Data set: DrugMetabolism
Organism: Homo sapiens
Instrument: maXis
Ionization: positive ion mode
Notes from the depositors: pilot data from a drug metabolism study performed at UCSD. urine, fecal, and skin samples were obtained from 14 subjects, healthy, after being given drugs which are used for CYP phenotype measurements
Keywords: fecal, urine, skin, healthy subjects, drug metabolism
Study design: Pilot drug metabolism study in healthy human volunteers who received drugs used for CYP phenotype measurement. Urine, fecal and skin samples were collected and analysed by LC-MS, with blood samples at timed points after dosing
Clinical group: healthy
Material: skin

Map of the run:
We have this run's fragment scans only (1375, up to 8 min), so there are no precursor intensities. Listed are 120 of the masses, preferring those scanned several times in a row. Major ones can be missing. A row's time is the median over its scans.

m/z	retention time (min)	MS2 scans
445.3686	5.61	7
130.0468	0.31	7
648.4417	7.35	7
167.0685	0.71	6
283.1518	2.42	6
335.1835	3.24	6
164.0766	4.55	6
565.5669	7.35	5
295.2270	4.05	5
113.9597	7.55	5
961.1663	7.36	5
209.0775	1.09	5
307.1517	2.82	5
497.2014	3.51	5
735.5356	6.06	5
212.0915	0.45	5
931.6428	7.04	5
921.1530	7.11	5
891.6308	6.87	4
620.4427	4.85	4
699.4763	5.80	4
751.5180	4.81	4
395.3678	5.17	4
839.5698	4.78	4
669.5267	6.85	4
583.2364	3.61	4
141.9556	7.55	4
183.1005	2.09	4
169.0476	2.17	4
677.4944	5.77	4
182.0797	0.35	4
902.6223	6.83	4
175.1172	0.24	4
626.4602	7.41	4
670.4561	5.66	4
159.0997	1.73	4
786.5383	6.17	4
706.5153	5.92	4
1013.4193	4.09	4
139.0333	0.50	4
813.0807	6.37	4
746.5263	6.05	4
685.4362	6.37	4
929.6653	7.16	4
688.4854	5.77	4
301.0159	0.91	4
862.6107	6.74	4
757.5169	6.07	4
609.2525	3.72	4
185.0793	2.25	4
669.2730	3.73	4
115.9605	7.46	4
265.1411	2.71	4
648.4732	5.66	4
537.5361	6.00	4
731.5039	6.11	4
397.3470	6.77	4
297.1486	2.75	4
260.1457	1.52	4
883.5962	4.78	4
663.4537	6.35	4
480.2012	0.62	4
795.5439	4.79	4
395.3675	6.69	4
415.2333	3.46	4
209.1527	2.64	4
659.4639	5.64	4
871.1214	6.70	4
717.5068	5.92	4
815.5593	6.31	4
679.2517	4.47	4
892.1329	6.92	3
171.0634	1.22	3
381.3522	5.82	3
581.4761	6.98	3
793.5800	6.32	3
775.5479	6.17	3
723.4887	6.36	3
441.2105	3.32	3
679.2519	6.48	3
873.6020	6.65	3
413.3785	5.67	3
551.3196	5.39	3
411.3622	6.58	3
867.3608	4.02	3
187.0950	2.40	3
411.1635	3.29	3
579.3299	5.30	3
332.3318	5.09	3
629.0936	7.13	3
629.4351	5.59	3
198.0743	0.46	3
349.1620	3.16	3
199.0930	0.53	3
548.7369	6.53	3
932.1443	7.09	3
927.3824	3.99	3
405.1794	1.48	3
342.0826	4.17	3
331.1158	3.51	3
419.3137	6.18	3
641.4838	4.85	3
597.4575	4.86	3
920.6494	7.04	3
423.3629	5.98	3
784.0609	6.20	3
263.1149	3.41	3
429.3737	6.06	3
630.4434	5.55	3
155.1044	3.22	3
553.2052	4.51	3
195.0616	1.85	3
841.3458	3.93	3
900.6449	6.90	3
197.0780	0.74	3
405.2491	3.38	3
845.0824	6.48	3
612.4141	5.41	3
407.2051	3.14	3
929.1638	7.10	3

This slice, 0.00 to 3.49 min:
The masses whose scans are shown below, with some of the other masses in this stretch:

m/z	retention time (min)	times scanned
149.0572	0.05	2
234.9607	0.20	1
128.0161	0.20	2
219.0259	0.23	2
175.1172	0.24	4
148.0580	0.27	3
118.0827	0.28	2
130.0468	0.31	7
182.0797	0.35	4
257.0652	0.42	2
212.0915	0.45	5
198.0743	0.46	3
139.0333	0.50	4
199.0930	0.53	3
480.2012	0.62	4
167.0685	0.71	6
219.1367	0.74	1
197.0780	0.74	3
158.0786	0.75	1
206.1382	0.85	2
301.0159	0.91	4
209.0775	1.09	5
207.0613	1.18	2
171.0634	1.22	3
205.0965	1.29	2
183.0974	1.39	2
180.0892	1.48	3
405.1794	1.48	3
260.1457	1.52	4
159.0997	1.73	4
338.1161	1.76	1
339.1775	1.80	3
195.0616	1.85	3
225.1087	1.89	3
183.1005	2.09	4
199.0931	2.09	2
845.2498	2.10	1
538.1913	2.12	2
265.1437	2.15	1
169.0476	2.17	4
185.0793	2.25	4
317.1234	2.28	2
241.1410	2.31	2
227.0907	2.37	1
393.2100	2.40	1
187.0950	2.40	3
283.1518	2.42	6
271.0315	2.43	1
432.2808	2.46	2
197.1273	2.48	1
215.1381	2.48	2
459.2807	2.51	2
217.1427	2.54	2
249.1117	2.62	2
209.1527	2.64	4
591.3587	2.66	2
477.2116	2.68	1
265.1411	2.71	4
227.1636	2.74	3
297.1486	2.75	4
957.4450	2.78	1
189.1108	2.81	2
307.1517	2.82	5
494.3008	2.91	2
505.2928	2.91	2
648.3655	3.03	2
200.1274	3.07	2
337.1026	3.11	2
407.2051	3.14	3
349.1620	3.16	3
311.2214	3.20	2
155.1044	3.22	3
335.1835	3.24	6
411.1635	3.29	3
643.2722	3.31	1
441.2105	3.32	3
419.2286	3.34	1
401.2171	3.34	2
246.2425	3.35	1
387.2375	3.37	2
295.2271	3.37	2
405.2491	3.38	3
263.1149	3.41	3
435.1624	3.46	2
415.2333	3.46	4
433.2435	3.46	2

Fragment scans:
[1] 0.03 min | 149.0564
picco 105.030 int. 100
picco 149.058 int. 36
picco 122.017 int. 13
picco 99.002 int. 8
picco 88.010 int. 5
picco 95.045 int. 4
Likely formula C7H10O2 ([M+Na]+, ion C7H10NaO2+). A better scan would help confirm this.
Peaks:
149.058 = precursor
105.030 = C5H6NaO+ loss of C2H4O
95.045 = C4H8NaO+ loss of C3H2O

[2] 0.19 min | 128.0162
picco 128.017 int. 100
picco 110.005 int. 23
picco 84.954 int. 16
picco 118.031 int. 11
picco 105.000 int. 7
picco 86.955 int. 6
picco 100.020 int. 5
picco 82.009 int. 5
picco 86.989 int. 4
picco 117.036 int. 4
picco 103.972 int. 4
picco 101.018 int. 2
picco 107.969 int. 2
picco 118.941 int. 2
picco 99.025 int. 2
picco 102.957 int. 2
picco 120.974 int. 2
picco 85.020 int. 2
Tentatively Pyrithione, On1ccccc1=S (C5H5NOS, [M+H]+).

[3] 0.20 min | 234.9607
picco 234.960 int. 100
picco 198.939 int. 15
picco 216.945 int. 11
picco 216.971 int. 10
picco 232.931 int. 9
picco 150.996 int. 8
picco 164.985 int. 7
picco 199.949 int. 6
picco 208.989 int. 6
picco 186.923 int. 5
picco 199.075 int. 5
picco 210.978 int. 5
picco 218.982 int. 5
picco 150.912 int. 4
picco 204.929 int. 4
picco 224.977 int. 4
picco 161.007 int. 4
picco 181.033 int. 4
Tentative composition C7H8BrO4+. A better scan would help confirm this.

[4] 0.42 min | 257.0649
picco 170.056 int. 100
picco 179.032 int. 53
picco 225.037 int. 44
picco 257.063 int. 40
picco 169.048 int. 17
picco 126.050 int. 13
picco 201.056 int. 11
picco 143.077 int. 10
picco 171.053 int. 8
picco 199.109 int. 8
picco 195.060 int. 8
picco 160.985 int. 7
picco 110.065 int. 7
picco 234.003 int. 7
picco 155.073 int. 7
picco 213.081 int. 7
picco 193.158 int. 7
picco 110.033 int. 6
Ion formula C11H13O7+; adduct and structure open. A better scan would help confirm this.
Peaks:
257.063 = precursor
225.037 = C10H9O6+ loss of CH4O
179.032 = C9H7O4+ loss of C2H6O3
169.048 = C8H9O4+ loss of C3H4O3

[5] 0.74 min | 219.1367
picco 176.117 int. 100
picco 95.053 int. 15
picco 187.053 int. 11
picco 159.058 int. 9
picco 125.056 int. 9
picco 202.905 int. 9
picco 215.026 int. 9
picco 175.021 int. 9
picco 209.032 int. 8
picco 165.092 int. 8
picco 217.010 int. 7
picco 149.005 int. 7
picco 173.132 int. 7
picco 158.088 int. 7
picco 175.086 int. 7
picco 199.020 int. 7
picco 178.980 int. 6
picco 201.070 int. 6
Formula candidates: C14H19O2+, score 0.12.

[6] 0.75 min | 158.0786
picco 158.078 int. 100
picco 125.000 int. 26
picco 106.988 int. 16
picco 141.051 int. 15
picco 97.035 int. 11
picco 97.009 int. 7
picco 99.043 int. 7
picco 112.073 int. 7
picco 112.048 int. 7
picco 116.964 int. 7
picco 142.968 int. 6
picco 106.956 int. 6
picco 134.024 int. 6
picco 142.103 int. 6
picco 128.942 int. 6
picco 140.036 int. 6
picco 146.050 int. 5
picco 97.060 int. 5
Losses from the precursor: NH3 to 141.051, CH2O2 to 112.073.

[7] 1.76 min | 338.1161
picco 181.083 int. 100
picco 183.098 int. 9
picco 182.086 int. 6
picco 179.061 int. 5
Formula candidates: C16H18F2N3OS+, score 0.85; C15H20N3O4S+, score 0.14. If right, neutral C16H17F2N3OS, [M+H]+. Under C16H18F2N3OS+: assigned ions: 183.098 C11H13F2+, 181.083 C11H11F2+.

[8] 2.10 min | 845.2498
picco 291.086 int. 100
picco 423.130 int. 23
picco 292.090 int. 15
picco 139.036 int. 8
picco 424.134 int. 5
Ion formula C40H45O20+; adduct and structure open. Likely class: Flavonoids.
Peaks:
291.086 = C15H15O6+

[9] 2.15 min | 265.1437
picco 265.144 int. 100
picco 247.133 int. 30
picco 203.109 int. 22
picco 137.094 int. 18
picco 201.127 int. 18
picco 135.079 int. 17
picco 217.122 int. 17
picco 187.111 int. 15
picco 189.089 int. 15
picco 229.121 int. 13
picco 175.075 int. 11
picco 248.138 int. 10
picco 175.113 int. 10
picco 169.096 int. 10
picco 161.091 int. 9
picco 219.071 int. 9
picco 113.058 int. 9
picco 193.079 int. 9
Ion formula C15H21O4+; adduct and structure open.
Peaks:
265.144 = precursor
247.133 = C15H19O3+ loss of H2O
229.121 = C15H17O2+ loss of 2 H2O
217.122 = C14H17O2+ loss of CH4O2
201.127 = C14H17O+ loss of CH2O2 + H2O
189.089 = C12H13O2+ loss of C3H8O2
187.111 = C13H15O+ loss of C2H6O3
175.113 = C12H15O+ loss of C3H6O3
175.075 = C11H11O2+ loss of C4H10O2
137.094 = C9H13O+
135.079 = C9H11O+
113.058 = C6H9O2+

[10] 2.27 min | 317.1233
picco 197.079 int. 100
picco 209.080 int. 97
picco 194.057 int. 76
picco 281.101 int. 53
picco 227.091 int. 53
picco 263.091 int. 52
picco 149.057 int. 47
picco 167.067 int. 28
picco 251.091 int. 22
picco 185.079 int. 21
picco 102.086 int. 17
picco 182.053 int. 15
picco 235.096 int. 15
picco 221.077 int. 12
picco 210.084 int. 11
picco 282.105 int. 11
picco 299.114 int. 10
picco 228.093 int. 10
Likely formula C14H20O8 ([M+H]+, ion C14H21O8+).
Peaks:
299.114 = C14H19O7+ loss of H2O
281.101 = C14H17O6+ loss of 2 H2O
263.091 = C14H15O5+ loss of 3 H2O
251.091 = C13H15O5+
235.096 = C13H15O4+
227.091 = C11H15O5+ loss of C3H6O3
209.080 = C11H13O4+
197.079 = C10H13O4+
185.079 = C9H13O4+

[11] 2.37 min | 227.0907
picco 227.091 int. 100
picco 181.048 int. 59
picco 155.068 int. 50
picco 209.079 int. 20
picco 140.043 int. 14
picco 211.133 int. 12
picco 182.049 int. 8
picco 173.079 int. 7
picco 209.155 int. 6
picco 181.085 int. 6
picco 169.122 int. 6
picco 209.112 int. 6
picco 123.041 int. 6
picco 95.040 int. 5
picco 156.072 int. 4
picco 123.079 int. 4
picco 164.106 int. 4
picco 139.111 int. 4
Likely formula C11H14O5 ([M+H]+, ion C11H15O5+). Likely class: Organooxygen compounds.
Ranked candidates for C11H14O5 [M+H]+:
0.33 COc1cc(C(=O)CCO)cc(OC)c1O
0.15 3-hydroxy-1-(2-hydroxy-4,5-dimethoxyphenyl)propan-1-one, COc1cc(O)c(C(=O)CCO)cc1OC
0.06 3-hydroxy-1-(3-hydroxy-4,5-dimethoxyphenyl)propan-1-one, COc1cc(C(=O)CCO)cc(O)c1OC
0.03 3-hydroxy-1-(2-hydroxy-4,6-dimethoxyphenyl)propan-1-one, COc1cc(O)c(C(=O)CCO)c(OC)c1
0.43 something else
Peaks:
227.091 = precursor
209.079 = C11H13O4+ loss of H2O
181.085 = C10H13O3+ loss of CH2O2
181.048 = C9H9O4+ loss of C2H6O
173.079 = C8H13O4+ loss of C3H2O
155.068 = C8H11O3+ loss of C3H4O2
139.111 = C9H15O+ loss of C2O4
123.079 = C8H11O+

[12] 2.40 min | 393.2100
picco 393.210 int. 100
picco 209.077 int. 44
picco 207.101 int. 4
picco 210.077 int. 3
Ion formula C16H34NaO9+; adduct and structure open. Another ion of the same compound would help confirm this.
Peaks:
393.210 = precursor
207.101 = C12H15O3+

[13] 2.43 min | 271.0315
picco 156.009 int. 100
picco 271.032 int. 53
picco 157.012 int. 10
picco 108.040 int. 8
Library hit: sulfamethizole; C9H10N4O2S2; [M+H]+; s1c(C)nnc1NS(=O)(=O)c1ccc(N)cc1. Belongs to Benzenoids > Benzene and substituted derivatives.

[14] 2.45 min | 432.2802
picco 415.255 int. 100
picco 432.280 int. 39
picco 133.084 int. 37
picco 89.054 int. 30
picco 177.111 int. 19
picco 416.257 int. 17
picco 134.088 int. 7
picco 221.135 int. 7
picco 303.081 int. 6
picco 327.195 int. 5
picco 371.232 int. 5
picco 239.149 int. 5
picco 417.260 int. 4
Ion formula C18H42NO10+; adduct and structure open. Another ion of the same compound would help confirm this.
Peaks:
432.280 = precursor
415.255 = C18H39O10+ loss of NH3
239.149 = C10H23O6+
221.135 = C10H21O5+
177.111 = C8H17O4+
133.084 = C6H13O3+

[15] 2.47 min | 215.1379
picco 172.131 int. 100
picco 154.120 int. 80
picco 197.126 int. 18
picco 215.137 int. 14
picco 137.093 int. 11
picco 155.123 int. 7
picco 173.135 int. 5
[M+H]+ of C10H18N2O3; a weak lead is Dethiobiotin, CC1NC(=O)NC1CCCCCC(=O)O or something close to it.
Ranked candidates for C10H18N2O3 [M+H]+:
0.39 Dethiobiotin, CC1NC(=O)NC1CCCCCC(=O)O
0.16 2-[1-[(carbamoylamino)methyl]cyclohexyl]acetic acid, NC(=O)NCC1(CC(=O)O)CCCCC1
0.45 something else
Peaks:
215.137 = precursor
197.126 = C10H17N2O2+ loss of H2O
172.131 = C9H18NO2+ loss of HNCO
137.093 = C4H13N2O3+ loss of C6H6

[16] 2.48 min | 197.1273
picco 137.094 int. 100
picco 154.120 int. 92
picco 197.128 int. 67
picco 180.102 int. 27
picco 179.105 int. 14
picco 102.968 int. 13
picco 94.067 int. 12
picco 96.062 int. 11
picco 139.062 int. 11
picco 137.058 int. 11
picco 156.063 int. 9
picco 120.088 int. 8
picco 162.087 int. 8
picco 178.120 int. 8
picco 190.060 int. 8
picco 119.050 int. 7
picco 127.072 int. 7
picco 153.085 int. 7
Appears at about the same time as scan 15, and the two masses fit one molecule, C10H18N2O3, as [M+H]+ there and [M+H-H2O]+ here. So this ion is probably C10H17N2O2+.
Peaks:
197.128 = precursor
180.102 = C10H14NO2+ loss of NH3
137.094 = C9H13O+ loss of CH4N2O
137.058 = C8H9O2+ loss of C2H8N2

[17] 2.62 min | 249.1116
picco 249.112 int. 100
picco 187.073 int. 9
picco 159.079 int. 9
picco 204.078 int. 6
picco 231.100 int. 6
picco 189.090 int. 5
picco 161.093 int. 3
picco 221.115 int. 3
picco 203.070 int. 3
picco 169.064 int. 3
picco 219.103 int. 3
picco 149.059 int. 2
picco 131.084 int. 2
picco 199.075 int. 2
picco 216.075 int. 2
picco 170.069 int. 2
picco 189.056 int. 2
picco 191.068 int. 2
Ion formula C14H17O4+; adduct and structure open.
Peaks:
249.112 = precursor
231.100 = C14H15O3+ loss of H2O
221.115 = C13H17O3+ loss of CO
219.103 = C13H15O3+ loss of CH2O
203.070 = C12H11O3+ loss of C2H6O
199.075 = C13H11O2+
191.068 = C11H11O3+ loss of C3H6O
189.090 = C12H13O2+ loss of C2H4O2
187.073 = C12H11O2+ loss of C2H6O2
169.064 = C12H9O+
159.079 = C11H11O+ loss of C3H6O3
149.059 = C9H9O2+
131.084 = C10H11+

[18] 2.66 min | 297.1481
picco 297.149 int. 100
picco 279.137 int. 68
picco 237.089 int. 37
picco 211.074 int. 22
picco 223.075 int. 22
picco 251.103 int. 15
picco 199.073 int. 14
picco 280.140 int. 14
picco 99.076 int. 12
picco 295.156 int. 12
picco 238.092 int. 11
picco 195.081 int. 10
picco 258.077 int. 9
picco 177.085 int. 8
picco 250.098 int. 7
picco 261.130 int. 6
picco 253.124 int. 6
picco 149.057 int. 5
Ion formula C19H21O3+; adduct and structure open.
Peaks:
297.149 = precursor
279.137 = C19H19O2+ loss of H2O
253.124 = C17H17O2+ loss of C2H4O
251.103 = C17H15O2+ loss of C2H6O
237.089 = C16H13O2+ loss of C3H8O
223.075 = C15H11O2+ loss of C4H10O
211.074 = C14H11O2+ loss of C5H10O
199.073 = C13H11O2+ loss of C6H10O
195.081 = C14H11O+
149.057 = C9H9O2+

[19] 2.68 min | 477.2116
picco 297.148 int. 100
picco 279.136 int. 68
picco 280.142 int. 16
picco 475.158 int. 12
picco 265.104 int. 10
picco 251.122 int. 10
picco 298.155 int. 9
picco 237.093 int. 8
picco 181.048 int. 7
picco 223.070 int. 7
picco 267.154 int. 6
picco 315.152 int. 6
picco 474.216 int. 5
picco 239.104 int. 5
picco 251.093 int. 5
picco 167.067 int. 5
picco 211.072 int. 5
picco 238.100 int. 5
Ion formula C25H33O9+; adduct and structure open.
Peaks:
297.148 = C19H21O3+
279.136 = C19H19O2+
265.104 = C14H17O5+
239.104 = C16H15O2+
181.048 = C9H9O4+

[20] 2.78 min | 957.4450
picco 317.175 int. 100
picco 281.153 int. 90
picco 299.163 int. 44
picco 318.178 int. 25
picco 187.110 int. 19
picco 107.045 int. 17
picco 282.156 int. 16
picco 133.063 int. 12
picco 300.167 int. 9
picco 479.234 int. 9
Ion formula C50H69O18+; adduct and structure open.
Peaks:
317.175 = C19H25O4+
299.163 = C19H23O3+
281.153 = C19H21O2+
187.110 = C13H15O+
133.063 = C9H9O+

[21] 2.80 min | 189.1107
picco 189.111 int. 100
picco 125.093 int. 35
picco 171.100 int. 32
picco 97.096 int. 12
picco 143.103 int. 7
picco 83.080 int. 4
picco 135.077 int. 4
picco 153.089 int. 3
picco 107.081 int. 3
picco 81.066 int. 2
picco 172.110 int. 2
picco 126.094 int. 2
[M+H]+, C9H16O4, C(CCCCCC(=O)O)CC(=O)O, Azelaic acid [level 2] Regioisomers cannot be ruled out by MS2. (Lipids and lipid-like molecules / Fatty Acyls).
Peaks:
189.111 = precursor
171.100 = C9H15O3+ loss of H2O
153.089 = C9H13O2+ loss of 2 H2O

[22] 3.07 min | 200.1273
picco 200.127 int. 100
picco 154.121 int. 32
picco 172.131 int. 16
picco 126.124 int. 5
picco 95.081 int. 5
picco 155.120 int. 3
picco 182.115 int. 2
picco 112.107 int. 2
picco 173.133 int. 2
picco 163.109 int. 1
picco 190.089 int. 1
Tentative composition C10H18NO3+. Likely class: Carboxylic acids and derivatives. A better scan would help confirm this.
Peaks:
200.127 = precursor
172.131 = C9H18NO2+ loss of CO
154.121 = C9H16NO+ loss of CH2O2

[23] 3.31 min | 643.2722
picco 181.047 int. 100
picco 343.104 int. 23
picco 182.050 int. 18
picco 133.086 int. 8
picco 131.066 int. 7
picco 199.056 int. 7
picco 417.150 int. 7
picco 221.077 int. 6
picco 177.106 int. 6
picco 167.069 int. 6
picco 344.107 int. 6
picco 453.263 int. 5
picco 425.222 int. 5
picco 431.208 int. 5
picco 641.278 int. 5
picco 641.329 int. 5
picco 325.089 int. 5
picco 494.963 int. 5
Likely formula C34H42O12 ([M+H]+, ion C34H43O12+). Likely class: Tannins. A better scan would help confirm this.
Ranked candidates for C34H42O12 [M+H]+:
0.11 COc1cc(C(=O)OCC2OC(OC(CCCCc3ccc(O)cc3)CCc3ccc(O)cc3)C(O)C(O)C2O)cc(OC)c1O (in silico)
0.89 something else
Peaks:
417.150 = C22H25O8+
343.104 = C15H19O9+
325.089 = C15H17O8+
181.047 = C9H9O4+
167.069 = C9H11O3+
133.086 = C6H13O3+

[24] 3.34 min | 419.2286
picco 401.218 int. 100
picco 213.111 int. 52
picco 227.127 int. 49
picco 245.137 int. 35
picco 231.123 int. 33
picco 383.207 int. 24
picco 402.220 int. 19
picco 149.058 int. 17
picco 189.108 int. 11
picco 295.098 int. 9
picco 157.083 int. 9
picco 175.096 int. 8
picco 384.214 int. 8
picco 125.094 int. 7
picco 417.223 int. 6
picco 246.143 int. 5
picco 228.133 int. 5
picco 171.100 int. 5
Tentative composition C20H35O9+.
Peaks:
401.218 = C20H33O8+ loss of H2O
383.207 = C20H31O7+ loss of 2 H2O
295.098 = C11H19O9+
245.137 = C12H21O5+
231.123 = C11H19O5+
227.127 = C12H19O4+
213.111 = C11H17O4+
175.096 = C8H15O4+
171.100 = C9H15O3+
149.058 = C9H9O2+
125.094 = C8H13O+

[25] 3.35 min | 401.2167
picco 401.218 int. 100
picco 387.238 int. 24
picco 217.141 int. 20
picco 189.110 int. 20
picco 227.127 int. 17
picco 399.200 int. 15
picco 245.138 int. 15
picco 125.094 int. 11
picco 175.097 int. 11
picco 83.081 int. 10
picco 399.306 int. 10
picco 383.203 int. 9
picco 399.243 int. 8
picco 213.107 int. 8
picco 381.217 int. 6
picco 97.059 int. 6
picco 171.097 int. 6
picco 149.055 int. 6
Tentative composition C20H33O8+. Another ion of the same compound would help confirm this.

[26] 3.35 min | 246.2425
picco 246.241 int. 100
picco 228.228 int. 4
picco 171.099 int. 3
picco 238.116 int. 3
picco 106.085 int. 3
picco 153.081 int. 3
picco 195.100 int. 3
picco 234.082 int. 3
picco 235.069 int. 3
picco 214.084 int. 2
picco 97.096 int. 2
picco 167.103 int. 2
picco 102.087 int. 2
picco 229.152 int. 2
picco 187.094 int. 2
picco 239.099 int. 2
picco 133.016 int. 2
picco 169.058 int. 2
Tentative composition C14H32NO2+.

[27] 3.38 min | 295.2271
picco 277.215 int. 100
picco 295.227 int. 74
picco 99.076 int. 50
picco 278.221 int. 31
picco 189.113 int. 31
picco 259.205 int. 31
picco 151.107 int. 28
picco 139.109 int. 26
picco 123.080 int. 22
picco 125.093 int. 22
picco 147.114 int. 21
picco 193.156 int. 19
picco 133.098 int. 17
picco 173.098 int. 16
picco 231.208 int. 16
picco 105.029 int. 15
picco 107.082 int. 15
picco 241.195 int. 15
Ion formula C18H31O3+; adduct and structure open. Some main peaks are unassigned, so the spectrum may be mixed.

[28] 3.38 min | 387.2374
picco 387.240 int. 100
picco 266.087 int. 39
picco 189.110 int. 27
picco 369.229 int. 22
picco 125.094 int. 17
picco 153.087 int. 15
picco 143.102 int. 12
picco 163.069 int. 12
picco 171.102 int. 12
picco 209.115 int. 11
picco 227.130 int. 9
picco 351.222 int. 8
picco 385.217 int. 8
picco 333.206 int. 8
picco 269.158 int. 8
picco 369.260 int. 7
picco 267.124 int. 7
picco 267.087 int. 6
Tentative composition C20H35O7+.

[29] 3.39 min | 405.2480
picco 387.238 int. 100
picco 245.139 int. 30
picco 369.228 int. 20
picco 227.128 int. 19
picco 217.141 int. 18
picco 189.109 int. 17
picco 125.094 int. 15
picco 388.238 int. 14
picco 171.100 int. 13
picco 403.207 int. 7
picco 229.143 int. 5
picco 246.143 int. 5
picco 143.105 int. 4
Tentative composition C20H37O8+.
Peaks:
387.238 = C20H35O7+ loss of H2O
369.228 = C20H33O6+ loss of 2 H2O
245.139 = C12H21O5+
229.143 = C12H21O4+
227.128 = C12H19O4+
217.141 = C11H21O4+
171.100 = C9H15O3+
143.105 = C8H15O2+

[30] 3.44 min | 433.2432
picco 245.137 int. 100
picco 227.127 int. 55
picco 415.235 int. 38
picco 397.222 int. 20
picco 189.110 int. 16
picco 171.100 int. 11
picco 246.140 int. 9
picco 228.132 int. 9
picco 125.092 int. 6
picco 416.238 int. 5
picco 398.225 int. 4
Tentative composition C21H37O9+.
Peaks:
415.235 = C21H35O8+ loss of H2O
397.222 = C21H33O7+ loss of 2 H2O
245.137 = C12H21O5+
227.127 = C12H19O4+
189.110 = C9H17O4+
171.100 = C9H15O3+

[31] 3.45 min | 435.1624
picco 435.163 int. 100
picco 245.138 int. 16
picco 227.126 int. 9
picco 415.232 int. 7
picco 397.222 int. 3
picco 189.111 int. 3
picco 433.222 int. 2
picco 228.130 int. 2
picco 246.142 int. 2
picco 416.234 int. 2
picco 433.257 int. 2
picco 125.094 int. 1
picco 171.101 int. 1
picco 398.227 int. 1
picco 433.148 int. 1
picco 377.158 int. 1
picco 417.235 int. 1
Tentative composition C20H28NaO9+. A better scan would help confirm this.
Peaks:
435.163 = precursor
245.138 = C12H21O5+
189.111 = C9H17O4+
171.101 = C9H15O3+

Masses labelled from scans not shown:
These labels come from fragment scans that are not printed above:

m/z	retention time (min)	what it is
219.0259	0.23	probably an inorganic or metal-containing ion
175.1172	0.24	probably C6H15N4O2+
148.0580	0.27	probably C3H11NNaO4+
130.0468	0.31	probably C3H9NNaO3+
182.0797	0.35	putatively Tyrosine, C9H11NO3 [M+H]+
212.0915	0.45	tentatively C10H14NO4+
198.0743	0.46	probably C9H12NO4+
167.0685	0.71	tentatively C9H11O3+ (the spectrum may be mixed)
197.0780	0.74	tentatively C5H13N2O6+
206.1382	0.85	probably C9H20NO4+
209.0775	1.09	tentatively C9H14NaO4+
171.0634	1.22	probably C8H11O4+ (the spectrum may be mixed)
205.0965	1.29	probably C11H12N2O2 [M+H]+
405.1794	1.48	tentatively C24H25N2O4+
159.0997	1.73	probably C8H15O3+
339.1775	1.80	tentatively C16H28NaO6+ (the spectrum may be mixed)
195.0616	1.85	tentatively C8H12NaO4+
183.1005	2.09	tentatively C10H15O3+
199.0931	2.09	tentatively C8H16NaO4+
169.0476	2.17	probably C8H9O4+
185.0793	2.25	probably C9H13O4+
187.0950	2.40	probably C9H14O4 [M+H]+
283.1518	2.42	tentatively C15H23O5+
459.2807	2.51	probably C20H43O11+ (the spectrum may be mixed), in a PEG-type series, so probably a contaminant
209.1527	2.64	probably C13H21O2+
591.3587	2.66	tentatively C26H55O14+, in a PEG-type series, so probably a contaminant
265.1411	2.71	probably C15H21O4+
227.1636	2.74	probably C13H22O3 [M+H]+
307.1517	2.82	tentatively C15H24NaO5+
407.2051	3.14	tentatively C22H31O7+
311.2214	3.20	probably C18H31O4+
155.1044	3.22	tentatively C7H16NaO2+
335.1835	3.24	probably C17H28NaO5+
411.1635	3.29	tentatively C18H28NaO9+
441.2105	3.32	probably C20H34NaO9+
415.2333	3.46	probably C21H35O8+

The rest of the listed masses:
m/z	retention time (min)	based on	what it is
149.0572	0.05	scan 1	probably C7H10O2 [M+Na]+
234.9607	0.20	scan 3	tentatively C7H8BrO4+
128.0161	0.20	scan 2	tentatively Pyrithione, C5H5NOS [M+H]+
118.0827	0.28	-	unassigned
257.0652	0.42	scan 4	probably C11H13O7+
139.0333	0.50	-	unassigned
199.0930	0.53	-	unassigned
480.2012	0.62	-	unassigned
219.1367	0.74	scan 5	unassigned
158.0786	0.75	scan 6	unassigned
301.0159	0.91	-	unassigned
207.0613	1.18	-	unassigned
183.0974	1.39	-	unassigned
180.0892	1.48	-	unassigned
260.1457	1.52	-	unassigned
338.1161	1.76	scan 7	unassigned
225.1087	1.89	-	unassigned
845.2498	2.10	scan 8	C40H45O20+
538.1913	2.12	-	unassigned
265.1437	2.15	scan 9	C15H21O4+
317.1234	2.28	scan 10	probably C14H20O8 [M+H]+
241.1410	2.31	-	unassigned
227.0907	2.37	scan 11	probably C11H14O5 [M+H]+
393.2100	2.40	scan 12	probably C16H34NaO9+
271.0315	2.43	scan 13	putatively sulfamethizole, C9H10N4O2S2 [M+H]+, often an added standard
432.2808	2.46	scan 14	probably C18H42NO10+
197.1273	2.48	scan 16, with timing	probably [M+H-H2O]+ of the molecule that gives 215.1381 (tentatively Dethiobiotin or an isomer)
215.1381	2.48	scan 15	tentatively Dethiobiotin or an isomer, C10H18N2O3 [M+H]+
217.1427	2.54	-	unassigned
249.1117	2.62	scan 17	C14H17O4+
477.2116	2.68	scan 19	C25H33O9+
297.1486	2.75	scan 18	C19H21O3+
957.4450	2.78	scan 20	C50H69O18+
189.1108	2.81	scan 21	putatively Azelaic acid, C9H16O4 [M+H]+
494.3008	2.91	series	likely an ethoxylated polymer, one of a series 44.026 Da apart in neutral mass
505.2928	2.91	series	likely an ethoxylated polymer, one of a series 44.026 Da apart in neutral mass
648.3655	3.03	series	likely an ethoxylated polymer, one of a series 44.026 Da apart in neutral mass
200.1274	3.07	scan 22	tentatively C10H18NO3+
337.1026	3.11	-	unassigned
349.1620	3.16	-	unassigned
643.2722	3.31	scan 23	probably C34H42O12 [M+H]+
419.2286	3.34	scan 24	tentatively C20H35O9+
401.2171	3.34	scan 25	tentatively C20H33O8+
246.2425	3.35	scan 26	tentatively C14H32NO2+
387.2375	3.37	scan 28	tentatively C20H35O7+
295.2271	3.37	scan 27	probably C18H31O3+ (the spectrum may be mixed)
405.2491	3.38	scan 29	tentatively C20H37O8+
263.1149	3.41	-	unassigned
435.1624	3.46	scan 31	tentatively C20H28NaO9+
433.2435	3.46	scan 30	tentatively C21H37O9+

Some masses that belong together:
- At 2.48 min, 2 masses probably come from one molecule, tentatively Dethiobiotin or an isomer (C10H18N2O3): 215.1381 [M+H]+ and 197.1273 [M+H-H2O]+.